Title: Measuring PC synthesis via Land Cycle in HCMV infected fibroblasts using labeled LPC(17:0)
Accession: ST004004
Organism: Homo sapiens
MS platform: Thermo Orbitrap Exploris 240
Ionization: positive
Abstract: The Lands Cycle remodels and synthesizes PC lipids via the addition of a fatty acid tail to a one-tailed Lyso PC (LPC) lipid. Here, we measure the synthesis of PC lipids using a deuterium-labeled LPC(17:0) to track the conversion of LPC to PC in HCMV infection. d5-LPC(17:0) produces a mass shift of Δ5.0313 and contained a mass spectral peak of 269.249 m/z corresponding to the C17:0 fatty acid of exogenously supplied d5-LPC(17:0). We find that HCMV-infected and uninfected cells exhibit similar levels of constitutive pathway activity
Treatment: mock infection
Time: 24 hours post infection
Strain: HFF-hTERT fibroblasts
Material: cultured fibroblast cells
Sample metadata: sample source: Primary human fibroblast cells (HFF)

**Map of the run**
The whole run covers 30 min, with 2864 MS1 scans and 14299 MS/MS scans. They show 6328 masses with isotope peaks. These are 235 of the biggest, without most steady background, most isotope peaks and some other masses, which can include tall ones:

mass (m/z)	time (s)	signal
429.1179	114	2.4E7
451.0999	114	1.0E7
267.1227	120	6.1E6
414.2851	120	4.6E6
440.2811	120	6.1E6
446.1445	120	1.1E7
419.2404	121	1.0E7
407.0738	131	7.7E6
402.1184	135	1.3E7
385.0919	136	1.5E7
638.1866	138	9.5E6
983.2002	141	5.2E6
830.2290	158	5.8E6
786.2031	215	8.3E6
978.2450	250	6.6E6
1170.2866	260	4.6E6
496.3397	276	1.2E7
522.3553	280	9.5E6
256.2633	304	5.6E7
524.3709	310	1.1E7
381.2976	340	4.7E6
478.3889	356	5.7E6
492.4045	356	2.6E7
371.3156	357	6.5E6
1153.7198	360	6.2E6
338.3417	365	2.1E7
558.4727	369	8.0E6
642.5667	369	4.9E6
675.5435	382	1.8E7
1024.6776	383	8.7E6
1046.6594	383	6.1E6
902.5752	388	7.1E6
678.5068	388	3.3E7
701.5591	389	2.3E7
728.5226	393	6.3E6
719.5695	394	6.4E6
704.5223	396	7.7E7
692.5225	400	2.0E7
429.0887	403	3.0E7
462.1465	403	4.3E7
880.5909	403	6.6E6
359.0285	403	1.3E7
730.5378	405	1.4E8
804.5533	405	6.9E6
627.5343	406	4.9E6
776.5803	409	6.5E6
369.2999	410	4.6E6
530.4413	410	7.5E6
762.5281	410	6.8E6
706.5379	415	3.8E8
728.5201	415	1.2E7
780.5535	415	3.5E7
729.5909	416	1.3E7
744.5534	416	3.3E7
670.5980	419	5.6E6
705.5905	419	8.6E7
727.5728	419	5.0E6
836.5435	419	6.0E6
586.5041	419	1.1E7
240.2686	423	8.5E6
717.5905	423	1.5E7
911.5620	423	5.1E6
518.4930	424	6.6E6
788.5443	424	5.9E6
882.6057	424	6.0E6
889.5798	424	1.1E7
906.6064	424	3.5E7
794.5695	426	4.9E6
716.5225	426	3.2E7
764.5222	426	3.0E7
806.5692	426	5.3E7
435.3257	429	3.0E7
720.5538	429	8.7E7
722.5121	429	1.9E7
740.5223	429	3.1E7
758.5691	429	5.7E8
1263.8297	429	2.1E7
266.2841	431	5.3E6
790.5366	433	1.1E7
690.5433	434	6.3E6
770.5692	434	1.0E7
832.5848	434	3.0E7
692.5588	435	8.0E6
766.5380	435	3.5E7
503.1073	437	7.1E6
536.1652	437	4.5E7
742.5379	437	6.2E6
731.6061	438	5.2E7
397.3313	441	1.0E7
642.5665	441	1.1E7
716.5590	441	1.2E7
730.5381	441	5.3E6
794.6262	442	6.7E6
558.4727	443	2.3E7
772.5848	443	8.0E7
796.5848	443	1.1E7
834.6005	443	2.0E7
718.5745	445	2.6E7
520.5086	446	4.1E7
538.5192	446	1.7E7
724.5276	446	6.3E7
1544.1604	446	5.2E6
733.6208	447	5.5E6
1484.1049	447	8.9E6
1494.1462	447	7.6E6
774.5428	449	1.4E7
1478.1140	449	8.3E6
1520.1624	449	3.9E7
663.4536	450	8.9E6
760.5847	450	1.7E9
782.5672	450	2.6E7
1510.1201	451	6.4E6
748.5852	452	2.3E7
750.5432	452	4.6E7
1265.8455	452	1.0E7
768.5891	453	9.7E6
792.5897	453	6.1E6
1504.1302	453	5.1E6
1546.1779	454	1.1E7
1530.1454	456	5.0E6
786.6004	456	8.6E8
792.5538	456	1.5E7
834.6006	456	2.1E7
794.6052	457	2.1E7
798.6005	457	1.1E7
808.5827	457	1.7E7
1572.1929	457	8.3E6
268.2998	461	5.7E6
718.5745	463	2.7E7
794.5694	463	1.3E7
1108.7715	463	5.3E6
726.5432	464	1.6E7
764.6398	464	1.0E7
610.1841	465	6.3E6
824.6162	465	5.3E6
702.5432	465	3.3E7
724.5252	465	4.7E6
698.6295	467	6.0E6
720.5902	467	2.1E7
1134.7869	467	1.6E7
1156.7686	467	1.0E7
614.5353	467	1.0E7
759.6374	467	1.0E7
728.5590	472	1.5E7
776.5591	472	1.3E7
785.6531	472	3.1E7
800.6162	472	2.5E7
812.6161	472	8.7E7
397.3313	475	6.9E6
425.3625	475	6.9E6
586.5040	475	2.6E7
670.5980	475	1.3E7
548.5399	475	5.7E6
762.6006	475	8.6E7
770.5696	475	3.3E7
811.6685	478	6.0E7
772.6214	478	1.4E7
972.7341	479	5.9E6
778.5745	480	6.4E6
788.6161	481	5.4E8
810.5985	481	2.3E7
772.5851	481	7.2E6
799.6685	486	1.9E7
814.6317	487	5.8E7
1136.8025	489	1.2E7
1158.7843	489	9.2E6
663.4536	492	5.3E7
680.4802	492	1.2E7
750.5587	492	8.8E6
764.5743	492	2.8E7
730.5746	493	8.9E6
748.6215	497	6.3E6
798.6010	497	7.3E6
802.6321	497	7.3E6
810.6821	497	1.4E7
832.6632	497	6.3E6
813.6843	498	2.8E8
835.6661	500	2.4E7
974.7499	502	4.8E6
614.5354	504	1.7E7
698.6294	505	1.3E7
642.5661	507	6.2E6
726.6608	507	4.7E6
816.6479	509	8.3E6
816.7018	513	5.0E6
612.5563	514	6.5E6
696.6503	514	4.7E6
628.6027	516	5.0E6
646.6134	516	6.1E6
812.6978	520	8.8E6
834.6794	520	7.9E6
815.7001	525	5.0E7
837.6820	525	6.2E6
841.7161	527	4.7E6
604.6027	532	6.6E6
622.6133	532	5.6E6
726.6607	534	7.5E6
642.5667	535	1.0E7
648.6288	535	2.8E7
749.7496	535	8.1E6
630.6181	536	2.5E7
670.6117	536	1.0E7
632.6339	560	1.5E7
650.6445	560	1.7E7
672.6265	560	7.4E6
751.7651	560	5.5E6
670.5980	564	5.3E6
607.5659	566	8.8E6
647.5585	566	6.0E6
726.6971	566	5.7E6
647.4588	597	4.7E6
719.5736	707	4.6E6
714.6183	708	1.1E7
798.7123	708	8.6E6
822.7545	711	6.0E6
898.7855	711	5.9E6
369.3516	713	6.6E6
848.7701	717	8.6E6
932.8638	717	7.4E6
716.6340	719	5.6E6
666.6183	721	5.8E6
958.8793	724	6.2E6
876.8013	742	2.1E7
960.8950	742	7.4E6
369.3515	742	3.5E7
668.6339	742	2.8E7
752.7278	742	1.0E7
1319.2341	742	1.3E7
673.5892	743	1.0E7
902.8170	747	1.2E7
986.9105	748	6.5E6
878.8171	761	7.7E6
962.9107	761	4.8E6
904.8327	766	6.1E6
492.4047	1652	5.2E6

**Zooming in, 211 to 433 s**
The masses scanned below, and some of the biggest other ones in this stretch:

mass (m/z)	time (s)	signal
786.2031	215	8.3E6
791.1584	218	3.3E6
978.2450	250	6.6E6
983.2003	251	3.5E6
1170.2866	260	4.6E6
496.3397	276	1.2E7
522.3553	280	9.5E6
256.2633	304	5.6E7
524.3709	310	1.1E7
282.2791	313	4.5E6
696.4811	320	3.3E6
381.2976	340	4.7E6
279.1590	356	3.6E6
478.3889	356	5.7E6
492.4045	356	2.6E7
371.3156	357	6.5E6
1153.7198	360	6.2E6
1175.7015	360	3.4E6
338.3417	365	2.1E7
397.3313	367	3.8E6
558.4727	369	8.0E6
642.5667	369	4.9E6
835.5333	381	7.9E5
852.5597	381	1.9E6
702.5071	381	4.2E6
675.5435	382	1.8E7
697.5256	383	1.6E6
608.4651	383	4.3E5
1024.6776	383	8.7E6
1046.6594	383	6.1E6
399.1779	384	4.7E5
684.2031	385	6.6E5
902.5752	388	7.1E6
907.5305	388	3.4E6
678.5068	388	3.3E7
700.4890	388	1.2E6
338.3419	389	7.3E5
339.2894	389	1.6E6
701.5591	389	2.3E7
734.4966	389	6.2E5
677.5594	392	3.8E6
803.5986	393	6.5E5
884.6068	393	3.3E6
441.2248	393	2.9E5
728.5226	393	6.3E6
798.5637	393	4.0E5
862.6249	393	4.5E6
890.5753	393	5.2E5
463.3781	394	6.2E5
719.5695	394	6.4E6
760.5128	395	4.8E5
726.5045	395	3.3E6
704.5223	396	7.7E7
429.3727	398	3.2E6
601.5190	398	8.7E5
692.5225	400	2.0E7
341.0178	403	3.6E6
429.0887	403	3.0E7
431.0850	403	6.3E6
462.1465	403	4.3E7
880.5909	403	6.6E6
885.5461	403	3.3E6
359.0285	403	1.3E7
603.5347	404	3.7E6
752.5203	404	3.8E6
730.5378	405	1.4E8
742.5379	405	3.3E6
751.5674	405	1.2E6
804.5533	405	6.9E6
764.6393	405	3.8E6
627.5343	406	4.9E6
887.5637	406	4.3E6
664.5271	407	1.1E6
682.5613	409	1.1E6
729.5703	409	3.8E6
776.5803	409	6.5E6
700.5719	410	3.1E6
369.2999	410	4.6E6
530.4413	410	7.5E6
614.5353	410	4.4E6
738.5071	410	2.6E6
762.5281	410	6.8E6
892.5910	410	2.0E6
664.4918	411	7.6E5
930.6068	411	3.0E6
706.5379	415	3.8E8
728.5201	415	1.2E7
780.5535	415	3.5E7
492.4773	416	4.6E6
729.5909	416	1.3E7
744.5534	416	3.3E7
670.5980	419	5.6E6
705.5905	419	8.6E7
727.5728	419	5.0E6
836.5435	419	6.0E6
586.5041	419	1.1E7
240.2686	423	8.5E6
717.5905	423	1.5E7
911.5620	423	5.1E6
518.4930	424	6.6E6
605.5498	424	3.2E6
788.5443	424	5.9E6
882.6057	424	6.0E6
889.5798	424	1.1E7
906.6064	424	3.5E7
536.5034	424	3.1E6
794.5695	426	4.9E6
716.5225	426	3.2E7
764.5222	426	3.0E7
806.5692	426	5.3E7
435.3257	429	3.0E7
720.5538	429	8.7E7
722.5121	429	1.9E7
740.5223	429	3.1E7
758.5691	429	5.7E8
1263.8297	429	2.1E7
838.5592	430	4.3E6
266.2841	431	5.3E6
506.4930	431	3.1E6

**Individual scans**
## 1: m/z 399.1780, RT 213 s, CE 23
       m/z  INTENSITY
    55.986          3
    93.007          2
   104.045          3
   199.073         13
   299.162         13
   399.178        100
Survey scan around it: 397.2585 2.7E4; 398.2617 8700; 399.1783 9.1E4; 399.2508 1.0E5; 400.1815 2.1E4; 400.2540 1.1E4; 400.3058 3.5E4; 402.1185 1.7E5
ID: Best ion formula, uncertain: C21H28NaO6+. The spectrum may be mixed.
Annotated peaks: 399.178 = precursor | 299.162 = C17H24NaO3+ (loss of C4H4O3) | 199.073 = C11H12NaO2+

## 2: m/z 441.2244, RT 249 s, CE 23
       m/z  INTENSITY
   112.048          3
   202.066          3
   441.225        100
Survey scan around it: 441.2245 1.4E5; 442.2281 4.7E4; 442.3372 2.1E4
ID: Best ion formula, uncertain: C24H34NaO6+. This ion alone may not settle the call.

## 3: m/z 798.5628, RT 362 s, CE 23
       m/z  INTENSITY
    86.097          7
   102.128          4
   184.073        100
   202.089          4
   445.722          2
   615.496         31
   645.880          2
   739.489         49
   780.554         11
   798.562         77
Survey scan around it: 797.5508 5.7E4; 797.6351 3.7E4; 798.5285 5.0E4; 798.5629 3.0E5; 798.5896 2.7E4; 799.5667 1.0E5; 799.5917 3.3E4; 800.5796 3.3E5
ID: Composition C42H82NNaO9P+; not identified further. This ion alone may not settle the call.
Annotated peaks: 798.562 = precursor | 739.489 = C39H73NaO9P+ (loss of C3H9N) | 86.097 = C5H12N+

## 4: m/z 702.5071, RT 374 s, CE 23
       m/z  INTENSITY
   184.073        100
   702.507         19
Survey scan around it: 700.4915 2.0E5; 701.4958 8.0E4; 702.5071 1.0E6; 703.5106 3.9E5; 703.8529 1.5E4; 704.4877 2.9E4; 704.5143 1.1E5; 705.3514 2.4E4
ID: Ion C38H73NO8P+, likely [M+H]+ of C38H72NO8P; structure open. A better scan would help confirm this.
Annotated peaks: 702.507 = precursor | 184.073 = C5H15NO4P+

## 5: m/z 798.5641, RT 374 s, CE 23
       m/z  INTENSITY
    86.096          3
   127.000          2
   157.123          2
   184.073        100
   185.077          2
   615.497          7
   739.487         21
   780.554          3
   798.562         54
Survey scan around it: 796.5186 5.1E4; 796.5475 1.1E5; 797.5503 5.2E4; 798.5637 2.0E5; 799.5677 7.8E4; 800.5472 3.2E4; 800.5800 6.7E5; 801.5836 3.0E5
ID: Best ion formula, uncertain: C42H82NNaO9P+. Class: Glycerophospholipids. This ion alone may not settle the call.
Annotated peaks: 798.562 = precursor | 739.487 = C39H73NaO9P+ (loss of C3H9N)

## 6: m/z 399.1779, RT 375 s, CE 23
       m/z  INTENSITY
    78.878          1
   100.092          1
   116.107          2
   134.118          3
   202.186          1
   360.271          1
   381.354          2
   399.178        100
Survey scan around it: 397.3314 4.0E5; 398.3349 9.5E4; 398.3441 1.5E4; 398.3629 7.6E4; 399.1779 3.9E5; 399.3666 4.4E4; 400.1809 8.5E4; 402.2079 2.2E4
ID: Best ion formula, uncertain: C21H28NaO6+. This ion alone may not settle the call.

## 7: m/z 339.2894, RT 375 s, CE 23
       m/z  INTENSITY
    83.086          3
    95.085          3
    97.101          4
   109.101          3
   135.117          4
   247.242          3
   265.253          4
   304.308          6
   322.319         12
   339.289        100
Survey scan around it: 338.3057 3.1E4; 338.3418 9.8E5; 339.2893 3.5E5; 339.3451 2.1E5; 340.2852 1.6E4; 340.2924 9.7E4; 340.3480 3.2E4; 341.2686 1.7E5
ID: Composition C21H39O3+; not identified further.
Annotated peaks: 339.289 = precursor | 265.253 = C18H33O+ (loss of C3H6O2) | 247.242 = C18H31+ (loss of C3H8O3) | 135.117 = C10H15+ | 109.101 = C8H13+ | 97.101 = C7H13+ | 95.085 = C7H11+ | 83.086 = C6H11+

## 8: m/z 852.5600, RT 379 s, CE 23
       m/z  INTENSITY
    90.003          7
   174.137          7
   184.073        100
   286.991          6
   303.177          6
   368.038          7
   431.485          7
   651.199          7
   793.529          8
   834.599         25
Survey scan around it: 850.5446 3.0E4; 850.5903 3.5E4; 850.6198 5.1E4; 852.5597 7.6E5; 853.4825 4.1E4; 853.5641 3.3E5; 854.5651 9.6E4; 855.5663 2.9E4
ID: Composition C43H83NO13P+; not identified further. This ion alone may not settle the call.
Annotated peaks: 368.038 = C11H15NO11P+ | 184.073 = C5H15NO4P+

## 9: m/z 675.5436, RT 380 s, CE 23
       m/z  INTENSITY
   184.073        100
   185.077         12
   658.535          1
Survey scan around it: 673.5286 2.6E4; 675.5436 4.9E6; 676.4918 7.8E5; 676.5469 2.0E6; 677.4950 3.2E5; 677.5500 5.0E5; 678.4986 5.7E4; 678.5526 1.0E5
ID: Ion C37H76N2O6P+, likely [M+H]+ of C37H75N2O6P; structure open. Class: Sphingolipids.
Annotated peaks: 184.073 = C5H15NO4P+

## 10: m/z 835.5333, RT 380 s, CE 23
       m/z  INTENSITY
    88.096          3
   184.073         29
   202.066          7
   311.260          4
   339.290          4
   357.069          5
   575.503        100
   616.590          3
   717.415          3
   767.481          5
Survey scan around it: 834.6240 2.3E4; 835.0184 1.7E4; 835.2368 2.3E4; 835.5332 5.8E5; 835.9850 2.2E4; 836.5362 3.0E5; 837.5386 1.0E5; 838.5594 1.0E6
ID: Ion C43H80O13P+, likely [M+H]+ of C43H79O13P; structure open.
Annotated peaks: 575.503 = C37H67O4+

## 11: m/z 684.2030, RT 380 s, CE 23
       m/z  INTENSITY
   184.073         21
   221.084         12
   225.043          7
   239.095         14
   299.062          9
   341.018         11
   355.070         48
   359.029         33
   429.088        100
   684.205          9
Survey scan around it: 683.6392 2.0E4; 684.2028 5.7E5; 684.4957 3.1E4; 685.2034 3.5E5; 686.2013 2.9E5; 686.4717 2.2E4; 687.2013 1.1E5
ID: Likely siloxane background ion.

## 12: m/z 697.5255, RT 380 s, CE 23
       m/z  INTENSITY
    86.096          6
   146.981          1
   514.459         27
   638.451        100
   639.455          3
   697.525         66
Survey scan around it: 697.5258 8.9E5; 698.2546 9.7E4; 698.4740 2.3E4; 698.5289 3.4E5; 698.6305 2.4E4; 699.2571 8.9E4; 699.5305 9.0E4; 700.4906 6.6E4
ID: Elutes with scan 9, and the two masses fit one molecule, C37H75N2O6P, as [M+H]+ there and [M+Na]+ here. [M+Na]+ of SM 32:1;O2, C37H75N2O6P.
Annotated peaks: 697.525 = precursor | 638.451 = C34H66NNaO6P+ (loss of C3H9N) | 514.459 = C32H61NNaO2+ (loss of C5H14NO4P) | 86.096 = C5H12N+

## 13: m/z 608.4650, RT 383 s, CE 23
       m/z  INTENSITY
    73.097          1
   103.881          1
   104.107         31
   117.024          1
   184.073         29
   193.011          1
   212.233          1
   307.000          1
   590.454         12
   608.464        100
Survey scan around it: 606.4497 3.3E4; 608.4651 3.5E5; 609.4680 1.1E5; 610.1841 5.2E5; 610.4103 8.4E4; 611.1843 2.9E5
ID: [M+H]+ of LPC 24:0, C32H66NO7P (rule-based lipid annotation). Branching and the place of the chain on the backbone are not determined.
Annotated peaks: 608.464 = precursor | 590.454 = C32H65NO6P+ (loss of H2O) | 184.073 = C5H15NO4P+ | 104.107 = C5H14NO+

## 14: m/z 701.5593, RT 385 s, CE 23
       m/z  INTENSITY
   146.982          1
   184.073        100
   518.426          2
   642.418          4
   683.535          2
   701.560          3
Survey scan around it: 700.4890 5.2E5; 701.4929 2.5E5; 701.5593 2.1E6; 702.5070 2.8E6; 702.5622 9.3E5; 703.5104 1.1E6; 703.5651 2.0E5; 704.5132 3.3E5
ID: SM 34:2;O2, C39H77N2O6P, [M+H]+; sphingomyelin by its class-specific fragments.
Annotated peaks: 701.560 = precursor | 184.073 = C5H15NO4P+

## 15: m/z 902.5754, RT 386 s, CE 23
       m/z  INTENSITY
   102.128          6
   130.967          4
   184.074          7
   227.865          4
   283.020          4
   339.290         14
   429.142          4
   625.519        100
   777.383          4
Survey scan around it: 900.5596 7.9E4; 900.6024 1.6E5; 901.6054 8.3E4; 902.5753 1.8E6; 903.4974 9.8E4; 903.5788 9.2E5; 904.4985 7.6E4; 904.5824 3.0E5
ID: Level 3: PI 38:5 | C47H81O13P | [M+NH4]+.
Annotated peaks: 625.519 = C41H69O4+ | 102.128 = C6H16N+

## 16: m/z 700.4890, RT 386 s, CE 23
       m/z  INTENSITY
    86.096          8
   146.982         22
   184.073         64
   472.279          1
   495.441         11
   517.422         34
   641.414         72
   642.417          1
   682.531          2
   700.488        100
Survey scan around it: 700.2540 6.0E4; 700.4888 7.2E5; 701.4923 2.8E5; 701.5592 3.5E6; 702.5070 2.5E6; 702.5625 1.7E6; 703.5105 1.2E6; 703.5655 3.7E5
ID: Ion C36H72NNaO8P+, likely [M+Na]+ of C36H72NO8P; structure open.
Annotated peaks: 700.488 = precursor | 641.414 = C33H63NaO8P+ (loss of C3H9N) | 517.422 = C31H58NaO4+ (loss of C5H14NO4P) | 495.441 = C31H59O4+ | 146.982 = C2H5NaO4P+ | 86.096 = C5H12N+

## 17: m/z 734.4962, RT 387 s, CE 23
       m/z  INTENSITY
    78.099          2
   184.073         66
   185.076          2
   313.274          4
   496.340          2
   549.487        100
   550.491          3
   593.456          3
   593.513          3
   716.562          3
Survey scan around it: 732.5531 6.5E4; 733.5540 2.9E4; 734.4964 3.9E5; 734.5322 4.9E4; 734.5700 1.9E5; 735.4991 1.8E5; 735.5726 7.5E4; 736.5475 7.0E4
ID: phosphatidylserine; PS 32:1; C38H72NO10P; [M+H]+.
Annotated peaks: 549.487 = C35H65O4+ (loss of C3H8NO6P)

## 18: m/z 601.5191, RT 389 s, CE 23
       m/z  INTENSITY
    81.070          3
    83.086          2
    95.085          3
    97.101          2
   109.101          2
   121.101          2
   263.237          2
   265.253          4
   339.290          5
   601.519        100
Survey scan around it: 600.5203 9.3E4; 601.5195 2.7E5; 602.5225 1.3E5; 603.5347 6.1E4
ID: Composition C39H69O4+; not identified further.
Annotated peaks: 601.519 = precursor | 339.290 = C21H39O3+ | 265.253 = C18H33O+ | 263.237 = C18H31O+ | 121.101 = C9H13+ | 109.101 = C8H13+ | 97.101 = C7H13+ | 95.085 = C7H11+ | 83.086 = C6H11+ | 81.070 = C6H9+

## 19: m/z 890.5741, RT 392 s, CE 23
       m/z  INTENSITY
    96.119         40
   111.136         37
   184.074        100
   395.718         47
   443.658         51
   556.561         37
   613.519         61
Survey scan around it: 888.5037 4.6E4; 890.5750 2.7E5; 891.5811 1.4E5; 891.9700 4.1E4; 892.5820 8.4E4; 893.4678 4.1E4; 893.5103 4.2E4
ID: Precursor ion composition C46H85NO13P+; no structure assigned.
Annotated peaks: 613.519 = C40H69O4+ | 184.074 = C5H15NO4P+

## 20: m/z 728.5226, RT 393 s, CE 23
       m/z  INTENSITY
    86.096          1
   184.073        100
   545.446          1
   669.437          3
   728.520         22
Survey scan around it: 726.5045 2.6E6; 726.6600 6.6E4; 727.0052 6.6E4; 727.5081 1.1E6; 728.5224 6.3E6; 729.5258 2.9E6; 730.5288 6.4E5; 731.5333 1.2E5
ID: [M+H]+ of PC 32:3, C40H74NO8P.
Annotated peaks: 728.520 = precursor | 184.073 = C5H15NO4P+

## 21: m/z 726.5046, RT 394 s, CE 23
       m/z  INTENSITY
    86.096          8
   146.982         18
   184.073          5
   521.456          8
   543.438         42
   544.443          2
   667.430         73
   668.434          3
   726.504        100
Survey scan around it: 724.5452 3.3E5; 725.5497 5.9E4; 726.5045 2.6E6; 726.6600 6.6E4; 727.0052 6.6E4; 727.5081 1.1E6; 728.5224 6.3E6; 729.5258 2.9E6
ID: Composition C38H74NNaO8P+; not identified further.
Annotated peaks: 726.504 = precursor | 667.430 = C35H65NaO8P+ (loss of C3H9N) | 543.438 = C33H60NaO4+ (loss of C5H14NO4P) | 521.456 = C33H61O4+ | 146.982 = C2H5NaO4P+ | 86.096 = C5H12N+

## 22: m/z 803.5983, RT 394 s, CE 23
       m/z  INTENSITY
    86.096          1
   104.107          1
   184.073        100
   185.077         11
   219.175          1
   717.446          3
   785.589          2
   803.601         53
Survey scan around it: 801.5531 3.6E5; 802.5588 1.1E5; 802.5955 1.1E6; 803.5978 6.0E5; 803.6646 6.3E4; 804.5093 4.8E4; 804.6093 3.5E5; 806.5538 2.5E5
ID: Likely the lipid PC 36:2;O (C44H84NO9P, [M+H]+). What was isolated is the M+1 isotope of that ion.

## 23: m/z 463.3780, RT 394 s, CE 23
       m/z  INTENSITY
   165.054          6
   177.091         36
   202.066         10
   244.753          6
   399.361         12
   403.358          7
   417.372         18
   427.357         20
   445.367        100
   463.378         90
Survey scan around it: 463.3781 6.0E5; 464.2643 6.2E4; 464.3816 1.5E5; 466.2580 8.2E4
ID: Ion C29H51O4+, likely [M+H]+ of C29H50O4; structure open.
Annotated peaks: 463.378 = precursor | 445.367 = C29H49O3+ (loss of H2O) | 427.357 = C29H47O2+ (loss of 2 H2O) | 417.372 = C28H49O2+ (loss of CH2O2) | 403.358 = C27H47O2+ (loss of C2H4O2) | 177.091 = C11H13O2+ | 165.054 = C9H9O3+
Possible structures for C29H50O4 [M+H]+ (probability): 12% CC1=C(C)C(=O)C2(CCC(C)(O)CCCC(C)CCCC(C)CCCC(C)C)OC2(C)C1=O | 11% Alpha-Tocospiro A, CC(=O)C1(O)C(C)=C(C)C(=O)C12CCC(C)(CCCC(C)CCCC(C)CCCC(C)C)O2 | 11% CC1=C(CCC(C)(O)CCCC(C)CCCC(C)CCCC(C)C)C(=O)C2(C)OC2(C)C1=O | 5% CC(=O)C12OC(C)(CCCC(C)CCCC(C)CCCC(C)C)CCC1(O)C(=O)C(C)=C2C | 3% CC1=C2CCC(C)(CCCC(C)CCCC(C)CCCC(C)C)OC23OC3(C)C(C)(O)C1=O | 58% something else

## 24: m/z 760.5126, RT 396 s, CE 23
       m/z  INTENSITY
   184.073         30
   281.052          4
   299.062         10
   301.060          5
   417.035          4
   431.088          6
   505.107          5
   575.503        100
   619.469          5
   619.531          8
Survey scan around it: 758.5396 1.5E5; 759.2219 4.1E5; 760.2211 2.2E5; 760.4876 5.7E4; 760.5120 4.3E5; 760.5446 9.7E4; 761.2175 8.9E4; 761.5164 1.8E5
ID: [M+H]+ of PS 34:2, C40H74NO10P (rule-based lipid annotation).
Annotated peaks: 619.469 = C34H68O7P+ (loss of C6H7NO3) | 575.503 = C37H67O4+ (loss of C3H8NO6P)

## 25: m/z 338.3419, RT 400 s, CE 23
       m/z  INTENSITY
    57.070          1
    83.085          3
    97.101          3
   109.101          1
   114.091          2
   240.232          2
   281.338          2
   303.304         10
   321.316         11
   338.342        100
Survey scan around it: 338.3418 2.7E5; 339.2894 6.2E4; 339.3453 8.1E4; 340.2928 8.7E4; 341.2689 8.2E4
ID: Tentatively the lipid FA 22:1 amide (C22H43NO, [M+H]+).
Annotated peaks: 338.342 = precursor | 321.316 = C22H41O+ (loss of NH3) | 303.304 = C22H39+ (loss of H2O + NH3) | 240.232 = C15H30NO+ (loss of C7H14) | 114.091 = C6H12NO+ | 109.101 = C8H13+ | 97.101 = C7H13+ | 83.085 = C6H11+ | 57.070 = C4H9+

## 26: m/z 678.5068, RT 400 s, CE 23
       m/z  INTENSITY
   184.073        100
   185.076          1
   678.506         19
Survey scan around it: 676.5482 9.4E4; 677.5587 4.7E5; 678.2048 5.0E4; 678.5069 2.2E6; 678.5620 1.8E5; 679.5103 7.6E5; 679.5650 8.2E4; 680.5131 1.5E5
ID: This mass peaks at the same time as that of scan 16, and together they fit one molecule, C36H72NO8P, as [M+Na]+ there and [M+H]+ here. [M+H]+ of PC 28:0, C36H72NO8P.
Annotated peaks: 678.506 = precursor | 184.073 = C5H15NO4P+

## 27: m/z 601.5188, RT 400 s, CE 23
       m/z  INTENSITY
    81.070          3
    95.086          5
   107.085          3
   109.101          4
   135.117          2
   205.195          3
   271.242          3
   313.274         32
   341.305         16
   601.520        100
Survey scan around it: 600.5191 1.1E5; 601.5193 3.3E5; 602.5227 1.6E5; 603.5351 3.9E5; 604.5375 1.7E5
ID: Best ion formula, uncertain: C39H69O4+.
Annotated peaks: 601.520 = precursor | 341.305 = C21H41O3+ | 313.274 = C19H37O3+ | 271.242 = C20H31+ | 205.195 = C15H25+ | 135.117 = C10H15+ | 109.101 = C8H13+ | 107.085 = C8H11+ | 95.086 = C7H11+ | 81.070 = C6H9+

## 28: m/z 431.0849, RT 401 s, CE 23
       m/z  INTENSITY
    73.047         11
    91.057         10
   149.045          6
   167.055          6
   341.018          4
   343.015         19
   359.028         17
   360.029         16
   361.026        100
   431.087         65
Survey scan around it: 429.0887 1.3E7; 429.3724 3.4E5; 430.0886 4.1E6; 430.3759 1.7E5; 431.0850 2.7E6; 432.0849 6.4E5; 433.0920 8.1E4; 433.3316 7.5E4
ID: Likely metal adduct ion.

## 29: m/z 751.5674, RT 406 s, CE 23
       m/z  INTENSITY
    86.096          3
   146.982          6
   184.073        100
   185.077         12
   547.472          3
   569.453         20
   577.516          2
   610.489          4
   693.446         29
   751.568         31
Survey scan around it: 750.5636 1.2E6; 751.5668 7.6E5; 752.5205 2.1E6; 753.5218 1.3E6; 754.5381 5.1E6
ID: Likely the lipid PS O-34:0 (C40H80NO9P, [M+H]+). What was isolated is the M+1 isotope of that ion.

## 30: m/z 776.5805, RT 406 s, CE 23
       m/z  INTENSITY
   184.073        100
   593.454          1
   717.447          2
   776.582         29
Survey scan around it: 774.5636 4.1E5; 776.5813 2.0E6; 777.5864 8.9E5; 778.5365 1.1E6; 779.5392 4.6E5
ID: Composition C42H83NO9P+; not identified further.
Annotated peaks: 776.582 = precursor | 184.073 = C5H15NO4P+

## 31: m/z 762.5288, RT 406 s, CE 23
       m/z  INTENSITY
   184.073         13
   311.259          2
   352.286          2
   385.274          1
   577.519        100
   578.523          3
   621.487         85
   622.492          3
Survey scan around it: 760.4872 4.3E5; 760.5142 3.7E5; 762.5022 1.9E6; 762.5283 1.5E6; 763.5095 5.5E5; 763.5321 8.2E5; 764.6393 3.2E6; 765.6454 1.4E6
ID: Ion C40H77NO10P+, likely [M+H]+ of C40H76NO10P; structure open.
Annotated peaks: 621.487 = C37H68NO4P+• | 577.519 = C37H69O4+ (loss of C3H8NO6P) | 184.073 = C5H15NO4P+

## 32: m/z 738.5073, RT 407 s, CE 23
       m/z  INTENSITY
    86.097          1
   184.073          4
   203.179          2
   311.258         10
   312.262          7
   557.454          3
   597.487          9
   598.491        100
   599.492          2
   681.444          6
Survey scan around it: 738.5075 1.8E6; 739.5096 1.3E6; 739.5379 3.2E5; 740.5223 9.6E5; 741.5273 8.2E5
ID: Composition C41H73NO8P+; not identified further. A better scan would help confirm this.

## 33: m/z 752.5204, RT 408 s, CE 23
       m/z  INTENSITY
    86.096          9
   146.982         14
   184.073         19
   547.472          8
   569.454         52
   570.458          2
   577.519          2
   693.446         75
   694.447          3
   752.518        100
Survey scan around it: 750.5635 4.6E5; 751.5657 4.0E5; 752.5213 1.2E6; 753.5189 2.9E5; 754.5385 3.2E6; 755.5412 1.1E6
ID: Ion C40H76NNaO8P+, likely [M+Na]+ of C40H76NO8P; structure open.
Annotated peaks: 752.518 = precursor | 693.446 = C37H67NaO8P+ (loss of C3H9N) | 547.472 = C35H63O4+ | 146.982 = C2H5NaO4P+ | 86.096 = C5H12N+

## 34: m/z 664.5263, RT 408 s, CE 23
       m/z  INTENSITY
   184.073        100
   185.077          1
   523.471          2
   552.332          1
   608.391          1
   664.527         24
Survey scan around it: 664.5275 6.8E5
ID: Lipid: PC O-28:0 (C36H74NO7P, [M+H]+). Only the total of carbons and double bonds is known.
Annotated peaks: 664.527 = precursor | 184.073 = C5H15NO4P+

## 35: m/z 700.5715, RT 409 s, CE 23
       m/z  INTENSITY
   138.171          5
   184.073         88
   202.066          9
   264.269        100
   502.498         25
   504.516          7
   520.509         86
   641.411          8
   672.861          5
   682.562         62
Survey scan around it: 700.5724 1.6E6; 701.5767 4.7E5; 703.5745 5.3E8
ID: The fragments point to hexosylceramide: HexCer 18:1;O2/16:0, C40H77NO8, [M+H]+.
Annotated peaks: 682.562 = C40H76NO7+ (loss of H2O) | 520.509 = C34H66NO2+ (loss of C6H12O6) | 502.498 = C34H64NO+ (loss of C6H14O7) | 264.269 = C18H34N+

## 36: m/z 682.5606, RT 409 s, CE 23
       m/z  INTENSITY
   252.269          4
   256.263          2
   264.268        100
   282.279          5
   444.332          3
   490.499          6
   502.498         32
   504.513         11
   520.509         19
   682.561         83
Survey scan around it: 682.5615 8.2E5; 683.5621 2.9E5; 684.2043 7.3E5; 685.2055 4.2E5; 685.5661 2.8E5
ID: Appears at about the same time as scan 35, and together they fit one molecule, C40H77NO8, as [M+H]+ there and [M+H-H2O]+ here. That would make the ion C40H76NO7+.
Annotated peaks: 682.561 = precursor | 520.509 = C34H66NO2+ (loss of C6H10O5) | 504.513 = C34H66NO+ (loss of C6H10O6) | 502.498 = C34H64NO+ (loss of C6H12O6) | 490.499 = C33H64NO+ (loss of C7H12O6) | 282.279 = C18H36NO+ | 264.268 = C18H34N+ | 252.269 = C17H34N+

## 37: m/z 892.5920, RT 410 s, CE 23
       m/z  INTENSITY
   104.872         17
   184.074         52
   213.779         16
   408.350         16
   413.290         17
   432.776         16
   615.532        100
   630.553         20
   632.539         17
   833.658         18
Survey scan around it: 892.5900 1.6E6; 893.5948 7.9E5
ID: The ion is best explained as C46H87NO13P+.
Annotated peaks: 413.290 = C23H41O6+ | 184.074 = C5H15NO4P+

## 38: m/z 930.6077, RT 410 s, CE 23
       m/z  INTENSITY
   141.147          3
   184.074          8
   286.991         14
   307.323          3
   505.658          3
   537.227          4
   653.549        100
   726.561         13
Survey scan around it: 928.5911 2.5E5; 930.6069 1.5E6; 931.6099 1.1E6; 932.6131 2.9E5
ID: Fragments are those of a phosphatidylinositol. Mass fits PI 40:5, C49H85O13P, as [M+NH4]+.
Annotated peaks: 286.991 = C9H5NO10+•

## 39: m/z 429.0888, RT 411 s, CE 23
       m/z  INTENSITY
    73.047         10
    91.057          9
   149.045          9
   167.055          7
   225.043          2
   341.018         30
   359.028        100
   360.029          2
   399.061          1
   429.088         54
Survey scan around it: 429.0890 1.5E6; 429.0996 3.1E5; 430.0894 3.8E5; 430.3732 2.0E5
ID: Likely siloxane background ion.

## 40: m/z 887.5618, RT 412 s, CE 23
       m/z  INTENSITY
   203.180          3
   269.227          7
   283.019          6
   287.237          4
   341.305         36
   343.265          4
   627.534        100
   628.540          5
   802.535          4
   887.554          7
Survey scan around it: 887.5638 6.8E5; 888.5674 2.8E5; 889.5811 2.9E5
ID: Ion C47H84O13P+, likely [M+H]+ of C47H83O13P; structure open. Class: Glycerophospholipids.
Annotated peaks: 887.554 = precursor | 627.534 = C41H71O4+ | 341.305 = C21H41O3+ | 269.227 = C20H29+

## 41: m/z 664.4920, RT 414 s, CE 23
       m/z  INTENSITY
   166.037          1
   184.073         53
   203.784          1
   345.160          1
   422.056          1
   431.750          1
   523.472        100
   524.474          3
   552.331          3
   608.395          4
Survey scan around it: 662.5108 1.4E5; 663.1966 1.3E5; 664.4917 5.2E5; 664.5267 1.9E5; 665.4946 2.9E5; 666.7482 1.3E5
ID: Composition C35H71NO8P+; not identified further. Class: Glycerophospholipids. A better scan would help confirm this.
Annotated peaks: 523.472 = C33H63O4+ (loss of C2H8NO4P) | 184.073 = C5H15NO4P+

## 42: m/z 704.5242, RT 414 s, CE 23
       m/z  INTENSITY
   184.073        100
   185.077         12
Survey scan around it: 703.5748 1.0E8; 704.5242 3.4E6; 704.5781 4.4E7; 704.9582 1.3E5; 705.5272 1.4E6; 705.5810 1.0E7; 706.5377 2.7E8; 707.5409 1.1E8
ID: [M+H]+ of PC 30:1, C38H74NO8P.
Annotated peaks: 184.073 = C5H15NO4P+

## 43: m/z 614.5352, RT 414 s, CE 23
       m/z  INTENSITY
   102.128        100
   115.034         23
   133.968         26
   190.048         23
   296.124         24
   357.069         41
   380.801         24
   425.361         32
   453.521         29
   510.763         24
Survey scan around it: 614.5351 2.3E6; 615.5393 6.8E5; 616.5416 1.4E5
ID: Best ion formula, uncertain: C36H72NO6+.

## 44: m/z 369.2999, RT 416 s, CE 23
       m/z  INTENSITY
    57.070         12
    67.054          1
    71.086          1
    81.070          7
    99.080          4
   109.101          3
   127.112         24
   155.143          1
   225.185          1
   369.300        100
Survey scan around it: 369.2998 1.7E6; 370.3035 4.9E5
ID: Best ion formula, uncertain: C22H41O4+.
Annotated peaks: 369.300 = precursor | 225.185 = C14H25O2+ (loss of C8H16O2) | 155.143 = C10H19O+ | 127.112 = C8H15O+ | 109.101 = C8H13+ | 99.080 = C6H11O+ | 81.070 = C6H9+ | 57.070 = C4H9+

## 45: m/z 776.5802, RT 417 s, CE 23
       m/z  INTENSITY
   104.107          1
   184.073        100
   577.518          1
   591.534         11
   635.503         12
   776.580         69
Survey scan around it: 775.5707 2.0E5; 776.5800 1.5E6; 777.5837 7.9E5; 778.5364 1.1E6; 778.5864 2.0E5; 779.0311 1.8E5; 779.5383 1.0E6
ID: Tentatively the lipid PC O-34:2;O2 (C42H82NO9P, [M+H]+).
Annotated peaks: 776.580 = precursor | 635.503 = C35H72O7P+ (loss of C7H11NO2) | 591.534 = C38H71O4+ (loss of C4H12NO5P) | 184.073 = C5H15NO4P+

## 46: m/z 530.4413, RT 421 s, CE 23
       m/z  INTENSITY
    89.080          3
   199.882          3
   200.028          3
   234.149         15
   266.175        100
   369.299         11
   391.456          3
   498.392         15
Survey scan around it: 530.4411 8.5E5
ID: Best ion formula, uncertain: C30H60NO6+.
Annotated peaks: 369.299 = C22H41O4+ (loss of C8H19NO2) | 266.175 = C15H24NO3+ | 234.149 = C14H20NO2+

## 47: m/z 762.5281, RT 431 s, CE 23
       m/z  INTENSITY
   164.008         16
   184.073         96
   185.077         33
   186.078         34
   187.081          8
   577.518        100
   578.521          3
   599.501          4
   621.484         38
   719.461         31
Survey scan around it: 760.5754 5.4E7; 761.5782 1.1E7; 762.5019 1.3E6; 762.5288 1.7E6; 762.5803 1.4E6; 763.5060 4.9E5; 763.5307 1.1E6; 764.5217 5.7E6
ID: [M+H]+ of PS 34:1, C40H76NO10P.
Annotated peaks: 621.484 = C34H70O7P+ (loss of C6H7NO3) | 577.518 = C37H69O4+ (loss of C3H8NO6P) | 184.073 = C5H15NO4P+

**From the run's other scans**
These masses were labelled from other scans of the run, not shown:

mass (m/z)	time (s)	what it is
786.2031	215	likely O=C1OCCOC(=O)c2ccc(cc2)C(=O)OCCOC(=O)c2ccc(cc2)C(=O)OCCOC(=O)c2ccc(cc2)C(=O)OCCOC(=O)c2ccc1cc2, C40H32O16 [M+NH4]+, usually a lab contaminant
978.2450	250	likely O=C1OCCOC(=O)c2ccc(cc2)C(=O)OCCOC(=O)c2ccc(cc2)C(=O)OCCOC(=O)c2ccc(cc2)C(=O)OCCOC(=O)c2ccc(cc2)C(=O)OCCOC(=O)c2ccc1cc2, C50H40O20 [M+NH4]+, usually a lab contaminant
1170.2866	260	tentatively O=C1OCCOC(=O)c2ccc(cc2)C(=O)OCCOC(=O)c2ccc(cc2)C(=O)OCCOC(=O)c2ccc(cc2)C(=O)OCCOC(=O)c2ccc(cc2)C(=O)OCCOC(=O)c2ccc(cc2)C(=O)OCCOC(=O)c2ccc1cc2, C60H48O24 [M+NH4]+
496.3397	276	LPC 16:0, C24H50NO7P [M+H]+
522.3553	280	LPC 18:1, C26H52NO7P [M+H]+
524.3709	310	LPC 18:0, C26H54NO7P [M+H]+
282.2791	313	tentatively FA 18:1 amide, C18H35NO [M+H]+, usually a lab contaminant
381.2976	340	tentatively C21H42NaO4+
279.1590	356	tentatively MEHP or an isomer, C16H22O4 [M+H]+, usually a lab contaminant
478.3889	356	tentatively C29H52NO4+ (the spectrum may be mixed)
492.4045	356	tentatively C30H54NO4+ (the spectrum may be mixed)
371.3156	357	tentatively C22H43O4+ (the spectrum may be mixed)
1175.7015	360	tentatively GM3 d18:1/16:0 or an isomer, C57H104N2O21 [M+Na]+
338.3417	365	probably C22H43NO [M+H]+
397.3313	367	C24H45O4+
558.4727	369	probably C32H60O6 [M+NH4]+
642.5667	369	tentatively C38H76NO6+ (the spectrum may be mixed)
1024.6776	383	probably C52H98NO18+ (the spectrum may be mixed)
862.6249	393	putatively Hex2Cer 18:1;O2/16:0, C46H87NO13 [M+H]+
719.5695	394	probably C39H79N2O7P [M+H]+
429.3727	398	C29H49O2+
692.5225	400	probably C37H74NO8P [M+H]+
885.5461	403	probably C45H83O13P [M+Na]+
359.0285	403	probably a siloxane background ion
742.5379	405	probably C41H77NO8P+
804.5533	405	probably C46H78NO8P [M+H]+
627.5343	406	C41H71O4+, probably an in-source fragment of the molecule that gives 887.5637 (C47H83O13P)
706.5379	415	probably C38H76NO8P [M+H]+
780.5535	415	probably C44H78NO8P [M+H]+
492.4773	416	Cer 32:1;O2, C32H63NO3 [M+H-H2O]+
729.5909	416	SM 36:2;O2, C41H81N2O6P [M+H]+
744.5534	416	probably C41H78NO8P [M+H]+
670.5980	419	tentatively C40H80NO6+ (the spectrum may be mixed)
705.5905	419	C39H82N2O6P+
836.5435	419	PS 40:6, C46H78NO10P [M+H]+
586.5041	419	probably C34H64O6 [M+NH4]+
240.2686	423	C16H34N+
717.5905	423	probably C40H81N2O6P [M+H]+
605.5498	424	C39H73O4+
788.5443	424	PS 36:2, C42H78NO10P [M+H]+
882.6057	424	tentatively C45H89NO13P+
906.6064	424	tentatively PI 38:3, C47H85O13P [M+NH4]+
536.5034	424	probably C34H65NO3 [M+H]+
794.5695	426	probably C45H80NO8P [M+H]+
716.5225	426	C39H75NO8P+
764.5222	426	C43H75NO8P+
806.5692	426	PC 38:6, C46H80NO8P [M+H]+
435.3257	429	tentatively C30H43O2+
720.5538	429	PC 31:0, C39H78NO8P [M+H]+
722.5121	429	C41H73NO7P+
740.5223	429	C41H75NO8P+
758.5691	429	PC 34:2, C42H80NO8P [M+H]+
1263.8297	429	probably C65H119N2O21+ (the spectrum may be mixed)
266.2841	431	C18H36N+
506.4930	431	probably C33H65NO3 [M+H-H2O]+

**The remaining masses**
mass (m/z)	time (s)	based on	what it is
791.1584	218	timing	probably [M+Na]+ of the molecule that gives 786.2031 (C40H32O16), usually a lab contaminant
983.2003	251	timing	probably [M+Na]+ of the molecule that gives 978.2450 (C50H40O20), usually a lab contaminant
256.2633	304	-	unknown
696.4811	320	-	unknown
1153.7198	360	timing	probably [M+H]+ of the molecule that gives 1175.7015 (tentatively GM3 d18:1/16:0 or an isomer)
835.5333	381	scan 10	probably C43H79O13P [M+H]+
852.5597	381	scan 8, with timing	probably [M+NH4]+ of the molecule that gives 835.5333 (C43H79O13P)
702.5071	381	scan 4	probably C38H72NO8P [M+H]+
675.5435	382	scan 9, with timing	probably [M+H]+ of the molecule that gives 697.5256 (SM 32:1;O2)
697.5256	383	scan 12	SM 32:1;O2, C37H75N2O6P [M+Na]+
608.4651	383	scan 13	LPC 24:0, C32H66NO7P [M+H]+
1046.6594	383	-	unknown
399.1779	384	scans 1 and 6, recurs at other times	tentatively C21H28NaO6+ (the spectrum may be mixed) (perhaps background, or a peak's tail)
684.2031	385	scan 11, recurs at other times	probably a siloxane background ion (perhaps background, or a peak's tail)
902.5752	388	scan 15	PI 38:5, C47H81O13P [M+NH4]+
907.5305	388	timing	probably [M+Na]+ of the molecule that gives 902.5752 (PI 38:5)
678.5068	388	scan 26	PC 28:0, C36H72NO8P [M+H]+
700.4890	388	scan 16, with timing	probably [M+Na]+ of the molecule that gives 678.5068 (PC 28:0)
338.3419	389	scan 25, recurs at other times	tentatively FA 22:1 amide, C22H43NO [M+H]+, usually a lab contaminant (perhaps background, or a peak's tail)
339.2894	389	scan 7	C21H39O3+
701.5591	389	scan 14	SM 34:2;O2, C39H77N2O6P [M+H]+
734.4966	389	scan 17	PS 32:1, C38H72NO10P [M+H]+
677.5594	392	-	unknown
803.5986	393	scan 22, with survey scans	probably an isotope peak of 802.5954
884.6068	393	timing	probably [M+Na]+ of the molecule that gives 862.6249 (putatively Hex2Cer 18:1;O2/16:0)
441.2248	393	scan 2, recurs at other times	tentatively C24H34NaO6+ (perhaps background, or a peak's tail)
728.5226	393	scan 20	PC 32:3, C40H74NO8P [M+H]+
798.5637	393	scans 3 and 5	probably C42H82NNaO9P+
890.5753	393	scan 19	C46H85NO13P+
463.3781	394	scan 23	probably C29H50O4 [M+H]+
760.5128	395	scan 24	PS 34:2, C40H74NO10P [M+H]+
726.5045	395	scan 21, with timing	probably [M+Na]+ of the molecule that gives 704.5223 (PC 30:1)
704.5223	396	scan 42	PC 30:1, C38H74NO8P [M+H]+
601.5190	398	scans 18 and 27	C39H69O4+
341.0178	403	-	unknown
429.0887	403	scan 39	probably a siloxane background ion
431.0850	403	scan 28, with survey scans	probably an isotope peak of 429.0887
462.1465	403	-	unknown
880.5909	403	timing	probably [M+NH4]+ of the molecule that gives 885.5461 (C45H83O13P)
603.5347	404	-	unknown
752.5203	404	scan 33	probably C40H76NO8P [M+Na]+
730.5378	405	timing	probably [M+H]+ of the molecule that gives 752.5203 (C40H76NO8P)
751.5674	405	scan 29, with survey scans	probably an isotope peak of 750.5640
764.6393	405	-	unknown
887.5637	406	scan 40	probably C47H83O13P [M+H]+
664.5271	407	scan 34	PC O-28:0, C36H74NO7P [M+H]+
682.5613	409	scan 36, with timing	probably [M+H-H2O]+ of the molecule that gives 700.5719 (HexCer 18:1;O2/16:0)
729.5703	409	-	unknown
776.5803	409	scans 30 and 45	tentatively PC O-34:2;O2, C42H82NO9P [M+H]+
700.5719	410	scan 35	HexCer 18:1;O2/16:0, C40H77NO8 [M+H]+
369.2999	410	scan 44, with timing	C22H41O4+, probably an in-source fragment of the molecule that gives 530.4413 (tentatively C30H60NO6+)
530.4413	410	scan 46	tentatively C30H60NO6+
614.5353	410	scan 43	tentatively C36H72NO6+
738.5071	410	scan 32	probably C41H73NO8P+
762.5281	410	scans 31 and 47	PS 34:1, C40H76NO10P [M+H]+
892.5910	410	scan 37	C46H87NO13P+
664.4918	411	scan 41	probably C35H71NO8P+
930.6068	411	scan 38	PI 40:5, C49H85O13P [M+NH4]+
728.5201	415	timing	probably [M+Na]+ of the molecule that gives 706.5379 (C38H76NO8P)
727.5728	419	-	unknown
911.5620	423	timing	probably [M+Na]+ of the molecule that gives 906.6064 (tentatively PI 38:3)
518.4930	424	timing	probably [M+H-H2O]+ of the molecule that gives 536.5034 (C34H65NO3)
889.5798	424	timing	probably [M+H]+ of the molecule that gives 906.6064 (tentatively PI 38:3)
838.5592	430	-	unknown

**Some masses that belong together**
- At 215 s, 2 masses probably come from one molecule, likely O=C1OCCOC(=O)c2ccc(cc2)C(=O)OCCOC(=O)c2ccc(cc2)C(=O)OCCOC(=O)c2ccc(cc2)C(=O)OCCOC(=O)c2ccc1cc2 (C40H32O16), usually a lab contaminant: 786.2031 [M+NH4]+ and 791.1584 [M+Na]+.
- At 250 s, 2 masses probably come from one molecule, likely O=C1OCCOC(=O)c2ccc(cc2)C(=O)OCCOC(=O)c2ccc(cc2)C(=O)OCCOC(=O)c2ccc(cc2)C(=O)OCCOC(=O)c2ccc(cc2)C(=O)OCCOC(=O)c2ccc1cc2 (C50H40O20), usually a lab contaminant: 978.2450 [M+NH4]+ and 983.2003 [M+Na]+.
- At 360 s, 2 masses probably come from one molecule, tentatively GM3 d18:1/16:0 or an isomer (C57H104N2O21): 1175.7015 [M+Na]+ and 1153.7198 [M+H]+.
- At 381 s, 2 masses probably come from one molecule, C43H79O13P: 835.5333 [M+H]+ and 852.5597 [M+NH4]+.
- At 383 s, 2 masses probably come from one molecule, SM 32:1;O2 (C37H75N2O6P): 697.5256 [M+Na]+ and 675.5435 [M+H]+.
- At 388 s, 2 masses probably come from one molecule, PI 38:5 (C47H81O13P): 902.5752 [M+NH4]+ and 907.5305 [M+Na]+.
- At 388 s, 2 masses probably come from one molecule, PC 28:0 (C36H72NO8P): 678.5068 [M+H]+ and 700.4890 [M+Na]+.
- At 393 s, 2 masses probably come from one molecule, putatively Hex2Cer 18:1;O2/16:0 (C46H87NO13): 862.6249 [M+H]+ and 884.6068 [M+Na]+.
- At 396 s, 2 masses probably come from one molecule, PC 30:1 (C38H74NO8P): 704.5223 [M+H]+ and 726.5045 [M+Na]+.
- At 403 s, 2 masses probably come from one molecule, C45H83O13P: 885.5461 [M+Na]+ and 880.5909 [M+NH4]+.
- At 404 s, 2 masses probably come from one molecule, C40H76NO8P: 752.5203 [M+Na]+ and 730.5378 [M+H]+.
- At 406 s, 2 masses probably come from one molecule, C47H83O13P: 887.5637 [M+H]+ and 627.5343 fragment.
- At 410 s, 2 masses probably come from one molecule, HexCer 18:1;O2/16:0 (C40H77NO8): 700.5719 [M+H]+ and 682.5613 [M+H-H2O]+.
- At 415 s, 2 masses probably come from one molecule, C38H76NO8P: 706.5379 [M+H]+ and 728.5201 [M+Na]+.
- At 424 s, 3 masses probably come from one molecule, tentatively PI 38:3 (C47H85O13P): 906.6064 [M+NH4]+, 889.5798 [M+H]+ and 911.5620 [M+Na]+.
- At 424 s, 2 masses probably come from one molecule, C34H65NO3: 536.5034 [M+H]+ and 518.4930 [M+H-H2O]+.